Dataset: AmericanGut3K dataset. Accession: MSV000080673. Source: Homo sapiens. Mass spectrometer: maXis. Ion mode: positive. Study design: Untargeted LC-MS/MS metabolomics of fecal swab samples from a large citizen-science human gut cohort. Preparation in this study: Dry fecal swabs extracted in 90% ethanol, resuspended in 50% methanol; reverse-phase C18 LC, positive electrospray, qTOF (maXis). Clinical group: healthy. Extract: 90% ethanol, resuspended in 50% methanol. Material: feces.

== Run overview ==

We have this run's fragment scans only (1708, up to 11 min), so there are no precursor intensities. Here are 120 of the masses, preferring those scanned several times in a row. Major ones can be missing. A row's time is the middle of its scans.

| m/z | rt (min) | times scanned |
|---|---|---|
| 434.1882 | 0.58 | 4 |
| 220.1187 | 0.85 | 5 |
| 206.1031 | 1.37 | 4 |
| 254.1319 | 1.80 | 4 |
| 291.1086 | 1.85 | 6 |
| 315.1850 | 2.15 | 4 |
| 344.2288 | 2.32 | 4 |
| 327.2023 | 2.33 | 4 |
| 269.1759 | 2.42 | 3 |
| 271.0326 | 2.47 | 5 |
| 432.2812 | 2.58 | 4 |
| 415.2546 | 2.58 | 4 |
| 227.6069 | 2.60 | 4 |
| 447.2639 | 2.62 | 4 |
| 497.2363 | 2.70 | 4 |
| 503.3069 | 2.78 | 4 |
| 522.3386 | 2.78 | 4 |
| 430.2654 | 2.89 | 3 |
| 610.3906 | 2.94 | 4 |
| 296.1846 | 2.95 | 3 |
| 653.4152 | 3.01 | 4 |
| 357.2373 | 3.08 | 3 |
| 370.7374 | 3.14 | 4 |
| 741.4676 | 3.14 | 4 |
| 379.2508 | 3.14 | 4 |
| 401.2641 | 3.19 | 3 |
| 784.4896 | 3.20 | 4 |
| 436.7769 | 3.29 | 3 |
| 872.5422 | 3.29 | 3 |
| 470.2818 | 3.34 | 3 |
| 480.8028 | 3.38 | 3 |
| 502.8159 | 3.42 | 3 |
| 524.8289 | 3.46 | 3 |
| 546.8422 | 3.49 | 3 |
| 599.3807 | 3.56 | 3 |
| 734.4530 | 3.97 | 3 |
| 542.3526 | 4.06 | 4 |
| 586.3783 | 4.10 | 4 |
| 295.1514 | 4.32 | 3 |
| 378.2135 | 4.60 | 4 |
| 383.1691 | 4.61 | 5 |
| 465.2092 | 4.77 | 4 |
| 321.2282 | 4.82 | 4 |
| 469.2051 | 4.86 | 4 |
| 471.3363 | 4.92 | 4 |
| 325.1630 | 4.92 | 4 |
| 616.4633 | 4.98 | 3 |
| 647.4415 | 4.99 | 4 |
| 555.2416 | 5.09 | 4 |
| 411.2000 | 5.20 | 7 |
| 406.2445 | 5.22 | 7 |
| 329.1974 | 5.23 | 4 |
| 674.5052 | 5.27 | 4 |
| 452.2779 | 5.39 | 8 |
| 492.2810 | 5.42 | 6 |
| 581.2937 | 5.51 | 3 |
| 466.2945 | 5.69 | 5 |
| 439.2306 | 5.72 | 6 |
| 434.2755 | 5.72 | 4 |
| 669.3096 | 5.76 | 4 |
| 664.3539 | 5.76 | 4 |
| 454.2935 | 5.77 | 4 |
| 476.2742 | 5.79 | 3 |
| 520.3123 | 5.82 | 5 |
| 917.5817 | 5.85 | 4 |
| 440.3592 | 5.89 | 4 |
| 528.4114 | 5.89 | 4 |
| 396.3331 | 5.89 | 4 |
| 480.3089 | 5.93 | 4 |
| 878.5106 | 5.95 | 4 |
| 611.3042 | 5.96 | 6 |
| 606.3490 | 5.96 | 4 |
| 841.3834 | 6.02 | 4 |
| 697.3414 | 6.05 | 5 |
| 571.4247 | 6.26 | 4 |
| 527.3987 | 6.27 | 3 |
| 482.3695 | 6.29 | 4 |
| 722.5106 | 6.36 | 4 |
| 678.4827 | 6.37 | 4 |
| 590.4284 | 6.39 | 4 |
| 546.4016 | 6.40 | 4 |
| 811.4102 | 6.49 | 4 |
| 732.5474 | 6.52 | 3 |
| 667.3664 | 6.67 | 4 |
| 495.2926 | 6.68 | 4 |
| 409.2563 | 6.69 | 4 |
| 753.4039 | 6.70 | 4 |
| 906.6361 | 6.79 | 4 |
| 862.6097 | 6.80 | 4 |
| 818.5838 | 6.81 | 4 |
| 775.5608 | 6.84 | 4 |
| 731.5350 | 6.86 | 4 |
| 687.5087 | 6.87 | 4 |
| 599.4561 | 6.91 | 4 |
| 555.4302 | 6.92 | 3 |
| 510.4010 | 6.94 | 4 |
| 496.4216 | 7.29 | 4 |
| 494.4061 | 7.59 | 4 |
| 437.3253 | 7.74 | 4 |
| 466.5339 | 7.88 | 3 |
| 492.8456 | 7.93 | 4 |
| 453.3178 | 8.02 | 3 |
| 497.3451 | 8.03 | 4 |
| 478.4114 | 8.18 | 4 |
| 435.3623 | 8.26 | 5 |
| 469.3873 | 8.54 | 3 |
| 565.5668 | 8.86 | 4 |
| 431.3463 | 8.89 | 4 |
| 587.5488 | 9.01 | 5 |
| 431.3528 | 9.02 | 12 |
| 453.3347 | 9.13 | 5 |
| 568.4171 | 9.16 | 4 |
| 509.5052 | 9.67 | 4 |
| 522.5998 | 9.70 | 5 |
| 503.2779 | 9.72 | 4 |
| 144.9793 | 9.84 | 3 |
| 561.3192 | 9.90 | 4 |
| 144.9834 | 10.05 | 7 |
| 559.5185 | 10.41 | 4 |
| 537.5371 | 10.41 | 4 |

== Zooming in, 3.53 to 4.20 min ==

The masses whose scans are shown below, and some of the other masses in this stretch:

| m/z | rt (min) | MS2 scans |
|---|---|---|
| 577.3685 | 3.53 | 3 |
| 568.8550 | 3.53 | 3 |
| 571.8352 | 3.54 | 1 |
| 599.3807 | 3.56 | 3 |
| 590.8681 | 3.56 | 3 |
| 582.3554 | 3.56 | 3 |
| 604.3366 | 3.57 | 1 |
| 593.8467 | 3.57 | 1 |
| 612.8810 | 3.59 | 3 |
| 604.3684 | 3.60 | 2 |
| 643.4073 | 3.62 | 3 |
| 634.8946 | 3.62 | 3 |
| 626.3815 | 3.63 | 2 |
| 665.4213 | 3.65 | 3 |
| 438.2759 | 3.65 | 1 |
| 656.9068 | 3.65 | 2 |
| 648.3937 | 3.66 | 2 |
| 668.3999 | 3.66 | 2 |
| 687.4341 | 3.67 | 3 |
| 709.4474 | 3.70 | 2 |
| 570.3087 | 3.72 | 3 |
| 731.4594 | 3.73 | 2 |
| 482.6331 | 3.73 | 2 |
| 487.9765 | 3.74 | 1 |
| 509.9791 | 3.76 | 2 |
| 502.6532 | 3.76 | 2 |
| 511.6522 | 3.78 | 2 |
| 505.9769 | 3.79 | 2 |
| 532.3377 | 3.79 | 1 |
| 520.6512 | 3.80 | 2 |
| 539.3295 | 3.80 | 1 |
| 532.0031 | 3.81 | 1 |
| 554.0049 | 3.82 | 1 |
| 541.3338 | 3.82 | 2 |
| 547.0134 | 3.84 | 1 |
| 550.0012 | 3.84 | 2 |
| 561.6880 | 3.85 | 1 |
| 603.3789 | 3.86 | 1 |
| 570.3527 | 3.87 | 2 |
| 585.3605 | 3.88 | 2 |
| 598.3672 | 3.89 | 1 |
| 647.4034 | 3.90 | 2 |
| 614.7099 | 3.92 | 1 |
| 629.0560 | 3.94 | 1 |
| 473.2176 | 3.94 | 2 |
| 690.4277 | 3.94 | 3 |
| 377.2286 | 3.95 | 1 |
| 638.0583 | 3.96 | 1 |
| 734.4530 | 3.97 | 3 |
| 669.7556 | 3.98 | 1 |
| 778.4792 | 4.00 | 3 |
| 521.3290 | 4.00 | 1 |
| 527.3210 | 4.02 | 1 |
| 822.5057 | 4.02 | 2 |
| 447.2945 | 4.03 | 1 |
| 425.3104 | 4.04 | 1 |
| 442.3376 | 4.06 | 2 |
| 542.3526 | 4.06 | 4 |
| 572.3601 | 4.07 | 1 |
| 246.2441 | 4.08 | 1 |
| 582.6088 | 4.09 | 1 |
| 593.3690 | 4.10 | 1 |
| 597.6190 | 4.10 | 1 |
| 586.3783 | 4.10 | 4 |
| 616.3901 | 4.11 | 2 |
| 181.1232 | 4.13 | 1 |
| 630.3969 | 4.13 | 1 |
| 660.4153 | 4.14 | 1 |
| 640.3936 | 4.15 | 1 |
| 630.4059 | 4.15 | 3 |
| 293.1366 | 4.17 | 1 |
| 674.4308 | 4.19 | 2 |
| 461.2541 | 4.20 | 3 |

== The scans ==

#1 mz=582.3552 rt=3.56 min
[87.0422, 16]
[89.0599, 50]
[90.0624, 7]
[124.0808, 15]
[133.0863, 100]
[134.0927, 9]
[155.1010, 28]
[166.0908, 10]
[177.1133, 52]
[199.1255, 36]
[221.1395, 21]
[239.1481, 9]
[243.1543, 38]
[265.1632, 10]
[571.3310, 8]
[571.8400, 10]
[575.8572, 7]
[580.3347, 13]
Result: Small ions: 89.0599 C4H9O2+. Possible markers: 89.0599 (polyethylene glycol unit).

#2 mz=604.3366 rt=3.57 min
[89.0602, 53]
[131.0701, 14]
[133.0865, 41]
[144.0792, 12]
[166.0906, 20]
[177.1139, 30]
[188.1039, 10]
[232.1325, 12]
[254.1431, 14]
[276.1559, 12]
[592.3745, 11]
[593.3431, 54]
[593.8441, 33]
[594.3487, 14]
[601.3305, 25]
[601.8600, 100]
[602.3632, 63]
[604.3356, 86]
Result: Small ions: 89.0602 C4H9O2+. Possible markers: 89.0602 (polyethylene glycol unit).

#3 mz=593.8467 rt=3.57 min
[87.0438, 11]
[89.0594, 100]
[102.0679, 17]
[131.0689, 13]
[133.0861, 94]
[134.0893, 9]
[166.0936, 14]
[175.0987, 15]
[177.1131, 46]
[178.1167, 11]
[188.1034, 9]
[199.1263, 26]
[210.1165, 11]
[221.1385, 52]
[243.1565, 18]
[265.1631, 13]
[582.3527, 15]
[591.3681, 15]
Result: Small ions: 89.0594 C4H9O2+, 87.0438 C4H7O2+. Possible markers: 89.0594 (polyethylene glycol unit).

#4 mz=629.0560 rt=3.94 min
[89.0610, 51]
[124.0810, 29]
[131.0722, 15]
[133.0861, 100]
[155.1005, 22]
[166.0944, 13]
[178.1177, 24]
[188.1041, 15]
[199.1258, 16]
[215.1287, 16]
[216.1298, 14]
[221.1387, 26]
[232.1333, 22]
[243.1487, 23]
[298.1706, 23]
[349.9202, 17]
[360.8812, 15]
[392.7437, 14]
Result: Not annotated.

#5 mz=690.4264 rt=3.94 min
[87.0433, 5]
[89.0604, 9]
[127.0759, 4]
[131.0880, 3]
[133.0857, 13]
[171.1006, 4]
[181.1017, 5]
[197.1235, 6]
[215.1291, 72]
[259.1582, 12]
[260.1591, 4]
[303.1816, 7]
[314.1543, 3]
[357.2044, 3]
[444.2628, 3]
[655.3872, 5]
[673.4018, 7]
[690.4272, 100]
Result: Best ion formula, uncertain: C31H64NO15+.
Annotated peaks:
87.0433: C4H7O2+
89.0604: C4H9O2+
127.0759: C7H11O2+
171.1006: C9H15O3+
181.1017: C14H13+
215.1291: C14H17NO+•
314.1543: C22H20NO+
357.2044: C22H29O4+
655.3872: C31H59O14+ (H2O + NH3 lost)
673.4018: C31H61O15+ (NH3 lost)
690.4272: C31H64NO15+ precursor
Ranked candidates for C31H60O15 [M+NH4]+:
C#CCOCCOCCOCCOCCOCCOCCOCCOCCOCCOCCOCCOCCOCCOCCO 0.20
CC=C(C)C(=O)OCCOCCOCCOCCOCCOCCOCCOCCOCCOCCOCCOCCOCCO 0.06
other 0.74

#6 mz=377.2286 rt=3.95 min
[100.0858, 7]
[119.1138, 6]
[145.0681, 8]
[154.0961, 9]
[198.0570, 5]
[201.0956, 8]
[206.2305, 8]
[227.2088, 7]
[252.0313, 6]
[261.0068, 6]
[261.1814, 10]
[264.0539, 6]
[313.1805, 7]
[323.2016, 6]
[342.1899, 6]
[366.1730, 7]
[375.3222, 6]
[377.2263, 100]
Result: Best ion formula, uncertain: C20H34NaO5+. A better scan would help confirm this.

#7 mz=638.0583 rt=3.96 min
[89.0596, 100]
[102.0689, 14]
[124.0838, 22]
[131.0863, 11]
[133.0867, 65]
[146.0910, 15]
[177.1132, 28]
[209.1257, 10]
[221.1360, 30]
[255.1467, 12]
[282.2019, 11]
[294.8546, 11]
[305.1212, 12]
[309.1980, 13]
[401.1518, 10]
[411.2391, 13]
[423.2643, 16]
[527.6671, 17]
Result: Small ions: 89.0596 C4H9O2+. Possible markers: 89.0596 (polyethylene glycol unit).

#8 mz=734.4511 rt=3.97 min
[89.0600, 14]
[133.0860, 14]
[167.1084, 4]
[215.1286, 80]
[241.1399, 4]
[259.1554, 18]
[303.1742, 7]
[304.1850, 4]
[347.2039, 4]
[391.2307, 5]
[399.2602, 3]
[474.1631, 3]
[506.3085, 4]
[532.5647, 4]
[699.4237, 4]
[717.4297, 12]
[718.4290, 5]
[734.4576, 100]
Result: Small ions: 89.0600 C4H9O2+. Possible markers: 89.0600 (polyethylene glycol unit).

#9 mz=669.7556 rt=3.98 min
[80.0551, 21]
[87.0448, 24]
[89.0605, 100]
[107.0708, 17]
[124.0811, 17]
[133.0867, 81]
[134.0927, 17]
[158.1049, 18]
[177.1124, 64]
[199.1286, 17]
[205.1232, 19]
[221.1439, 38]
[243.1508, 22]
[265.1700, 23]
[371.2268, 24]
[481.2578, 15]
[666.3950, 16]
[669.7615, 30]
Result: Small ions: 107.0708 C4H11O3+, 89.0605 C4H9O2+, 87.0448 C4H7O2+. Possible markers: 89.0605 (polyethylene glycol unit).

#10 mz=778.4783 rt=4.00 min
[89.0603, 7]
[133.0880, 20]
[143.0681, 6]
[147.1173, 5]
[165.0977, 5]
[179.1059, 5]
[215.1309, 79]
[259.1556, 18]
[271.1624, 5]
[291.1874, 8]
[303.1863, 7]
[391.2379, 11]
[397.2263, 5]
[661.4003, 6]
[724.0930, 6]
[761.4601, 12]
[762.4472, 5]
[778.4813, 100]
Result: Composition C35H72NO17+; not identified further. A better scan would help confirm this.
Annotated peaks:
89.0603: C4H9O2+
147.1173: C11H15+
179.1059: C11H15O2+
215.1309: C14H17NO+•
259.1556: C16H21NO2+•
661.4003: C30H61O15+
762.4472: C34H68NO17+ (CH4 lost)
778.4813: C35H72NO17+ precursor

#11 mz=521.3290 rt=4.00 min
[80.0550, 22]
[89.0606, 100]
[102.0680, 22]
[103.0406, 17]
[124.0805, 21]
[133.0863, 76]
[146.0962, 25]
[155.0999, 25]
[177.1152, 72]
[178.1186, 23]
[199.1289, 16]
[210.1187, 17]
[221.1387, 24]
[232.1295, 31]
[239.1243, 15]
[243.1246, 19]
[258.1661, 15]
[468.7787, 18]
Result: Best ion formula, uncertain: C21H49N2O12+. Another ion of the same compound would help confirm this.

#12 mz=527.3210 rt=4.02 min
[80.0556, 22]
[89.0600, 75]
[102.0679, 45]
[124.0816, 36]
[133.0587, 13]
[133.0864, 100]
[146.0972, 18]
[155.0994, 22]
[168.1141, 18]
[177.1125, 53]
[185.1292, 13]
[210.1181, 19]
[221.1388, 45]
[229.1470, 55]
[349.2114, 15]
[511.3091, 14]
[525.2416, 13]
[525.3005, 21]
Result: Composition C28H47O9+; not identified further.
Annotated peaks:
89.0600: C4H9O2+
221.1388: C10H21O5+

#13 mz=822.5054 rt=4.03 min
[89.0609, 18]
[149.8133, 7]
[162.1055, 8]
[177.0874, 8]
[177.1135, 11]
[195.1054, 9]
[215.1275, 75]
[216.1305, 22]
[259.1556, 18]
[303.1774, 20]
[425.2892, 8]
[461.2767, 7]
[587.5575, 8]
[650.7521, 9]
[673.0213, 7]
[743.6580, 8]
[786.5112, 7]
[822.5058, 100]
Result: Composition C37H76NO18+; not identified further. A better scan would help confirm this.
Annotated peaks:
215.1275: C11H19O4+
259.1556: C16H21NO2+•
425.2892: C24H41O6+
822.5058: C37H76NO18+ precursor

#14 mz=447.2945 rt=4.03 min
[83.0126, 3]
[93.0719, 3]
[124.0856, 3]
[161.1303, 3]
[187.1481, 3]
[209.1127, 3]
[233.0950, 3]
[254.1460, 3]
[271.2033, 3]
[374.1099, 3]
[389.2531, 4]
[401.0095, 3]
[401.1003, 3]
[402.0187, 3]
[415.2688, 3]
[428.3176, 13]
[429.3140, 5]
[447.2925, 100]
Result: Precursor loses CH4O to 415.2688. Small ions: 83.0126 C4H3O2+.

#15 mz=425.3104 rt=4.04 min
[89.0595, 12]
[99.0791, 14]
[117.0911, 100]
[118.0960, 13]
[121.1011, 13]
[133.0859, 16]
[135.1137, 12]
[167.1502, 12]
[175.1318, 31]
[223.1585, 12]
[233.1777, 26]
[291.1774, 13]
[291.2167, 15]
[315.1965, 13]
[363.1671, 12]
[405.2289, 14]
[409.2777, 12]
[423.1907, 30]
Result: Tentatively PPG (7), CC(O)COC(C)COC(C)COC(C)COC(C)COC(C)COC(C)CO (C21H44O8, [M+H]+). Likely class: Organooxygen compounds.
Annotated peaks:
89.0595: C4H9O2+
117.0911: C6H13O2+
121.1011: C9H13+
175.1318: C9H19O3+
291.2167: C15H31O5+
409.2777: C20H41O8+ (CH4 lost)
Ranked candidates for C21H44O8 [M+H]+:
PPG (7), CC(O)COC(C)COC(C)COC(C)COC(C)COC(C)COC(C)CO 0.52
CC(O)COCC(C)OCC(C)OCC(C)OCC(C)OCC(C)OCC(C)O 0.09
other 0.39

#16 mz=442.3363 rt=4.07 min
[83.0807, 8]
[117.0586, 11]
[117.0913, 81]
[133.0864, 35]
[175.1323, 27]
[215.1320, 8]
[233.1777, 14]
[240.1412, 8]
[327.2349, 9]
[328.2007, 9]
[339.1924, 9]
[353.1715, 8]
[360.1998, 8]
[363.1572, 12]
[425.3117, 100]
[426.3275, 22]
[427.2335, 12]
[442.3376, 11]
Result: Elutes with scan 15, and the two masses fit one molecule, C21H44O8, as [M+H]+ there and [M+NH4]+ here. Tentatively PPG (7), CC(O)COC(C)COC(C)COC(C)COC(C)COC(C)COC(C)CO (C21H44O8, [M+NH4]+).
Annotated peaks:
117.0913: C6H13O2+
175.1323: C9H19O3+
233.1777: C15H23NO+•
425.3117: C21H45O8+ (NH3 lost)
442.3376: C21H48NO8+ precursor
Ranked candidates for C21H44O8 [M+NH4]+:
PPG (7), CC(O)COC(C)COC(C)COC(C)COC(C)COC(C)COC(C)CO 0.53
other 0.47

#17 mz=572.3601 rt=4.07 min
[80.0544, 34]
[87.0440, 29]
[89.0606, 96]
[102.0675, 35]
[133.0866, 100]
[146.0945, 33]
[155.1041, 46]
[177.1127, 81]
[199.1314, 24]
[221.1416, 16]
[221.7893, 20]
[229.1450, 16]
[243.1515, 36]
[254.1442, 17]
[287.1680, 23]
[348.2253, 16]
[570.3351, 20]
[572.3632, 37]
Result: Best ion formula, uncertain: C26H54NO12+. A better scan would help confirm this.

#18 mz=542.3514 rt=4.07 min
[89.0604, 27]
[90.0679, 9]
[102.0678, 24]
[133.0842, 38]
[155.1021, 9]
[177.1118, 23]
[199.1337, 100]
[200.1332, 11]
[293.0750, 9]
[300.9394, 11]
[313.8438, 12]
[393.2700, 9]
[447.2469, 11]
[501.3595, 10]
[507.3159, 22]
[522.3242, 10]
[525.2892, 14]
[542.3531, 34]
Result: Best ion formula, uncertain: C25H52NO11+. A better scan would help confirm this.
Annotated peaks:
89.0604: C4H9O2+
199.1337: C11H19O3+
507.3159: C25H47O10+ (H2O + NH3 lost)
542.3531: C25H52NO11+ precursor

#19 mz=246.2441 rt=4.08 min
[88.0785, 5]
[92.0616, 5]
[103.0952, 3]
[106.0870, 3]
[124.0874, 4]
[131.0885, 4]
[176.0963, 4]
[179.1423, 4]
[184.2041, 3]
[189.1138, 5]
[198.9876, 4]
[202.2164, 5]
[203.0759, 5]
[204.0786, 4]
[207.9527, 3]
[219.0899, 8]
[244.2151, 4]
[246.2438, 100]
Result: Best ion formula, uncertain: C14H32NO2+. A better scan would help confirm this.

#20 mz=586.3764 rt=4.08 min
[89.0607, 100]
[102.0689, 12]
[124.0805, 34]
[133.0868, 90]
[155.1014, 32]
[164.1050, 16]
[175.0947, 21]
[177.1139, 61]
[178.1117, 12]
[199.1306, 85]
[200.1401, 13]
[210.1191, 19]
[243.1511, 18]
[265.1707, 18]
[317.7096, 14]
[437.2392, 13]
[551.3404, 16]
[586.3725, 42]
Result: Best ion formula, uncertain: C27H56NO12+. A better scan would help confirm this.

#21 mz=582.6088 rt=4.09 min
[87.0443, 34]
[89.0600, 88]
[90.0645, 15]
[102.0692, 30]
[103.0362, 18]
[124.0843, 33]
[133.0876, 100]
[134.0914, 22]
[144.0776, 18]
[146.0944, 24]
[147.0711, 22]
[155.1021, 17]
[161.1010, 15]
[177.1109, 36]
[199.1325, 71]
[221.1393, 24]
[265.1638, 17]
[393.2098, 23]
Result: Small ions: 89.0600 C4H9O2+, 87.0443 C4H7O2+. Possible markers: 89.0600 (polyethylene glycol unit).

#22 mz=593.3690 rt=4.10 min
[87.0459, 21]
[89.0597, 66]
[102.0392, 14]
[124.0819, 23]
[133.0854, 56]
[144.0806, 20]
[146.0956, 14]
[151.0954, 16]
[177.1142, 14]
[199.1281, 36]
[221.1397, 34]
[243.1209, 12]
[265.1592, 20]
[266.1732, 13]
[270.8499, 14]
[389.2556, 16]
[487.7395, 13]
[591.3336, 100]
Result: Small ions: 146.0956 C10H12N+, 144.0806 C10H10N+, 89.0597 C4H9O2+. Possible markers: 89.0597 (polyethylene glycol unit).

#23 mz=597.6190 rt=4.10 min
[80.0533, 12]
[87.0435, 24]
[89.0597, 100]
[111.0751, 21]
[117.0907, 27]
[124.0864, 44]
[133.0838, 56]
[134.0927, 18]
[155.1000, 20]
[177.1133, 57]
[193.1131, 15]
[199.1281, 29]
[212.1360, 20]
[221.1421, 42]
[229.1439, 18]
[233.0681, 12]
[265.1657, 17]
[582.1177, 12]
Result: Small ions: 124.0864 C6H10N3+, 89.0597 C4H9O2+, 87.0435 C4H7O2+. Possible markers: 89.0597 (polyethylene glycol unit).

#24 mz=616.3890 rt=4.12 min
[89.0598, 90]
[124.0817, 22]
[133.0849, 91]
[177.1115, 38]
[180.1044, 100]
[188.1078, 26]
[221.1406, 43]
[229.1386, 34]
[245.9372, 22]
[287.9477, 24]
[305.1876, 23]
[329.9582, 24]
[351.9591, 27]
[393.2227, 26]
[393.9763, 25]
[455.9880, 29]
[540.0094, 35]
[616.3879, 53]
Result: Best ion formula, uncertain: C28H58NO13+. A better scan would help confirm this. Much of the strong signal is not assigned to this ion.

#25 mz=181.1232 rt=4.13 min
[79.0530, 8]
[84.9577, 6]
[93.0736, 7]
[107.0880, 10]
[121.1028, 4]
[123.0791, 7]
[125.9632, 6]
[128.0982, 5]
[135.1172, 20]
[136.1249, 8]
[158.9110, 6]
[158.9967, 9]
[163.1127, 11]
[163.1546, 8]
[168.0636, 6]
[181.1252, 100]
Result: Precursor loses H2O to 163.1127, CH2O2 to 135.1172, C2H4O2 to 121.1028. Small ions: 135.1172 C10H15+.

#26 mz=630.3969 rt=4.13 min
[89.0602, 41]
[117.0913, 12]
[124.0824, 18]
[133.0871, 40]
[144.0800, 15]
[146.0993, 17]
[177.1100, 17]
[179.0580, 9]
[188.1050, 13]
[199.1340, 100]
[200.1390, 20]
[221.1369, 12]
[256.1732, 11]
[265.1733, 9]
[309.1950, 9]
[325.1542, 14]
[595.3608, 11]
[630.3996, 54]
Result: Precursor loses H2O + NH3 to 595.3608. Small ions: 144.0800 C10H10N+, 117.0913 C6H13O2+, 89.0602 C4H9O2+. Possible markers: 89.0602 (polyethylene glycol unit).

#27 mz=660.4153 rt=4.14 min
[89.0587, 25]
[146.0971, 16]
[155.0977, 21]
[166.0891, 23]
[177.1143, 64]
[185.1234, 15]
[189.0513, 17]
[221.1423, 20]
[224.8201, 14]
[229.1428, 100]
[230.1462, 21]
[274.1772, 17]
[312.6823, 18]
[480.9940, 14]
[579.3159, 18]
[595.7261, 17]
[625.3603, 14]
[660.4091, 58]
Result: Small ions: 146.0971 C10H12N+, 89.0587 C4H9O2+. Possible markers: 89.0587 (polyethylene glycol unit).

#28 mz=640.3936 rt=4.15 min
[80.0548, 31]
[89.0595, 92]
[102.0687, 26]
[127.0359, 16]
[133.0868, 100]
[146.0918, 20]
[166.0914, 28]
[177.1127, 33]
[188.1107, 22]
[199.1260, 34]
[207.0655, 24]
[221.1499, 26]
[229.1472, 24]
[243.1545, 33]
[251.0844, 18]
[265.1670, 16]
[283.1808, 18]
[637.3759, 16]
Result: Small ions: 146.0918 C5H12N3O2+, 89.0595 C4H9O2+. Possible markers: 89.0595 (polyethylene glycol unit).

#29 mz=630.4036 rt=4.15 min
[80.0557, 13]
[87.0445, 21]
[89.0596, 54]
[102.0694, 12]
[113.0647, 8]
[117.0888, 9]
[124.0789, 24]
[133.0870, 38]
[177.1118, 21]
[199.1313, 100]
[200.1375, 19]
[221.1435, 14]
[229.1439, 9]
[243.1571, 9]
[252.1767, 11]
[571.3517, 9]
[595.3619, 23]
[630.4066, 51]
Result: Small ions: 89.0596 C4H9O2+, 87.0445 C4H7O2+. Possible markers: 89.0596 (polyethylene glycol unit).

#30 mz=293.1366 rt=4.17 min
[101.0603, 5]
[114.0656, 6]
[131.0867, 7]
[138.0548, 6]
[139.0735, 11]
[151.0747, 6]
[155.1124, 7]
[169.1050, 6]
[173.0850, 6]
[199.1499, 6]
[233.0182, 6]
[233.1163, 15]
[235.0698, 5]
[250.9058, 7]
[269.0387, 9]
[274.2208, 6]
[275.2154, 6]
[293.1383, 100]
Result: Precursor loses C2H4O2 to 233.1163. Small ions: 114.0656 C4H8N3O+, 101.0603 C5H9O2+.

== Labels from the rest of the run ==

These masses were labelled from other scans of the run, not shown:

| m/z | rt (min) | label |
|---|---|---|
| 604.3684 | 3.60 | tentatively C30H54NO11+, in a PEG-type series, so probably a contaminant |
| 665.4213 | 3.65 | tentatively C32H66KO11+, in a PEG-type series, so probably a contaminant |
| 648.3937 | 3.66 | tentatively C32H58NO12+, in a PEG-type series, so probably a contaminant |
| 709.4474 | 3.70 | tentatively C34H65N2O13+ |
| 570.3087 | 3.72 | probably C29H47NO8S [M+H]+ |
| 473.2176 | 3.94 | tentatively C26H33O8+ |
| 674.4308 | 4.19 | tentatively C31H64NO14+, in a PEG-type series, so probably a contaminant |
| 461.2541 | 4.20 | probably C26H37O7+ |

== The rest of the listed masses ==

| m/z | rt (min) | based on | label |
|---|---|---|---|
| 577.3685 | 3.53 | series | probably a PEG-type polymer or detergent, in a series 44.026 Da apart in neutral mass |
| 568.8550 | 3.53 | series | probably a PEG-type polymer or detergent, in a series 44.026 Da apart in neutral mass |
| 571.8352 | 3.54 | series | probably a PEG-type polymer or detergent, in a series 44.026 Da apart in neutral mass |
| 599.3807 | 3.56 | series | probably a PEG-type polymer or detergent, in a series 44.026 Da apart in neutral mass |
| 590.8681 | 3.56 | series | probably a PEG-type polymer or detergent, in a series 44.026 Da apart in neutral mass |
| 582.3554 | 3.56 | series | probably a PEG-type polymer or detergent, in a series 44.026 Da apart in neutral mass |
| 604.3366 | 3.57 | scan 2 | not assigned |
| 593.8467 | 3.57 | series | probably a PEG-type polymer or detergent, in a series 44.026 Da apart in neutral mass |
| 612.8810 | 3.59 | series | probably a PEG-type polymer or detergent, in a series 44.026 Da apart in neutral mass |
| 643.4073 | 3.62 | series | probably a PEG-type polymer or detergent, in a series 44.026 Da apart in neutral mass |
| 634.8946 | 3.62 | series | probably a PEG-type polymer or detergent, in a series 44.026 Da apart in neutral mass |
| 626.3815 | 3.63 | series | probably a PEG-type polymer or detergent, in a series 44.026 Da apart in neutral mass |
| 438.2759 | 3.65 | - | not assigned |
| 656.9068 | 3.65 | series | probably a PEG-type polymer or detergent, in a series 44.026 Da apart in neutral mass |
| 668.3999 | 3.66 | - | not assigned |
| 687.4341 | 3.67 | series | probably a PEG-type polymer or detergent, in a series 44.026 Da apart in neutral mass |
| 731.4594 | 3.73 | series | probably a PEG-type polymer or detergent, in a series 44.026 Da apart in neutral mass |
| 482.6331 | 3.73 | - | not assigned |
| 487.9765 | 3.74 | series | probably a PEG-type polymer or detergent, in a series 44.026 Da apart in neutral mass |
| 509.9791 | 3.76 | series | probably a PEG-type polymer or detergent, in a series 44.026 Da apart in neutral mass |
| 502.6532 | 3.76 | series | probably a PEG-type polymer or detergent, in a series 44.026 Da apart in neutral mass |
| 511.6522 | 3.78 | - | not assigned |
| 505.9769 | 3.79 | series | probably a PEG-type polymer or detergent, in a series 44.026 Da apart in neutral mass |
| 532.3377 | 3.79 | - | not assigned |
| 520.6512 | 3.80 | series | probably a PEG-type polymer or detergent, in a series 44.026 Da apart in neutral mass |
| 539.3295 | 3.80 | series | probably a PEG-type polymer or detergent, in a series 44.026 Da apart in neutral mass |
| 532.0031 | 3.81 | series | probably a PEG-type polymer or detergent, in a series 44.026 Da apart in neutral mass |
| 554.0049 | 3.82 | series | probably a PEG-type polymer or detergent, in a series 44.026 Da apart in neutral mass |
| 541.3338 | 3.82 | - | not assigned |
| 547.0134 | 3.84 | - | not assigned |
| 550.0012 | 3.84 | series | probably a PEG-type polymer or detergent, in a series 44.026 Da apart in neutral mass |
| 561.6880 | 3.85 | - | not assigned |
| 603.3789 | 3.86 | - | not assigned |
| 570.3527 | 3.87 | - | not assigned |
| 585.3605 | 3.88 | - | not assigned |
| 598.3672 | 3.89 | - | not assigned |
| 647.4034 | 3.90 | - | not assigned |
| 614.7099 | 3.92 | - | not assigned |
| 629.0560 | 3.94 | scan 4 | not assigned |
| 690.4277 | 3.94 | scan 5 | tentatively C31H64NO15+ |
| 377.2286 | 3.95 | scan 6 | tentatively C20H34NaO5+ |
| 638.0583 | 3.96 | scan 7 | not assigned |
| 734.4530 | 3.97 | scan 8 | not assigned |
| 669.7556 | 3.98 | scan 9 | not assigned |
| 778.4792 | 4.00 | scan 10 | probably C35H72NO17+ |
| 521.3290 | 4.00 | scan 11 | tentatively C21H49N2O12+ |
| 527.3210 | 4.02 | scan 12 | C28H47O9+ |
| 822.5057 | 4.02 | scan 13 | probably C37H76NO18+ |
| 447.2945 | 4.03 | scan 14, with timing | probably [M+Na]+ of the molecule that gives 425.3104 (tentatively PPG (7)), usually a lab contaminant |
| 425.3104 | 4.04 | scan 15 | tentatively PPG (7), C21H44O8 [M+H]+, usually a lab contaminant |
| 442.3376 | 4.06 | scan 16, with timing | probably [M+NH4]+ of the molecule that gives 425.3104 (tentatively PPG (7)), usually a lab contaminant |
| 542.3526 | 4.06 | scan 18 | tentatively C25H52NO11+, in a PEG-type series, so probably a contaminant |
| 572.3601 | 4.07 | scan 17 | tentatively C26H54NO12+ |
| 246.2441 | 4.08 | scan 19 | tentatively C14H32NO2+ |
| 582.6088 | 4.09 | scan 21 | not assigned |
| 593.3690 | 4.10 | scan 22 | not assigned |
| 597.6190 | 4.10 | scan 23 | not assigned |
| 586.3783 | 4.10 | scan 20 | tentatively C27H56NO12+, in a PEG-type series, so probably a contaminant |
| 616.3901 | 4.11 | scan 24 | tentatively C28H58NO13+ (the spectrum may be mixed) |
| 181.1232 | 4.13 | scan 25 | not assigned |
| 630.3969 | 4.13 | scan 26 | not assigned |
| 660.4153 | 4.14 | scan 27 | not assigned |
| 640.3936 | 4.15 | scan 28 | not assigned |
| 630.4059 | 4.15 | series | probably a PEG-type polymer or detergent, in a series 44.026 Da apart in neutral mass |
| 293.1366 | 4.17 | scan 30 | not assigned |

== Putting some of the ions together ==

- At 4.04 min, 3 masses probably come from one molecule, tentatively PPG (7) (C21H44O8), usually a lab contaminant: 425.3104 [M+H]+, 447.2945 [M+Na]+ and 442.3376 [M+NH4]+.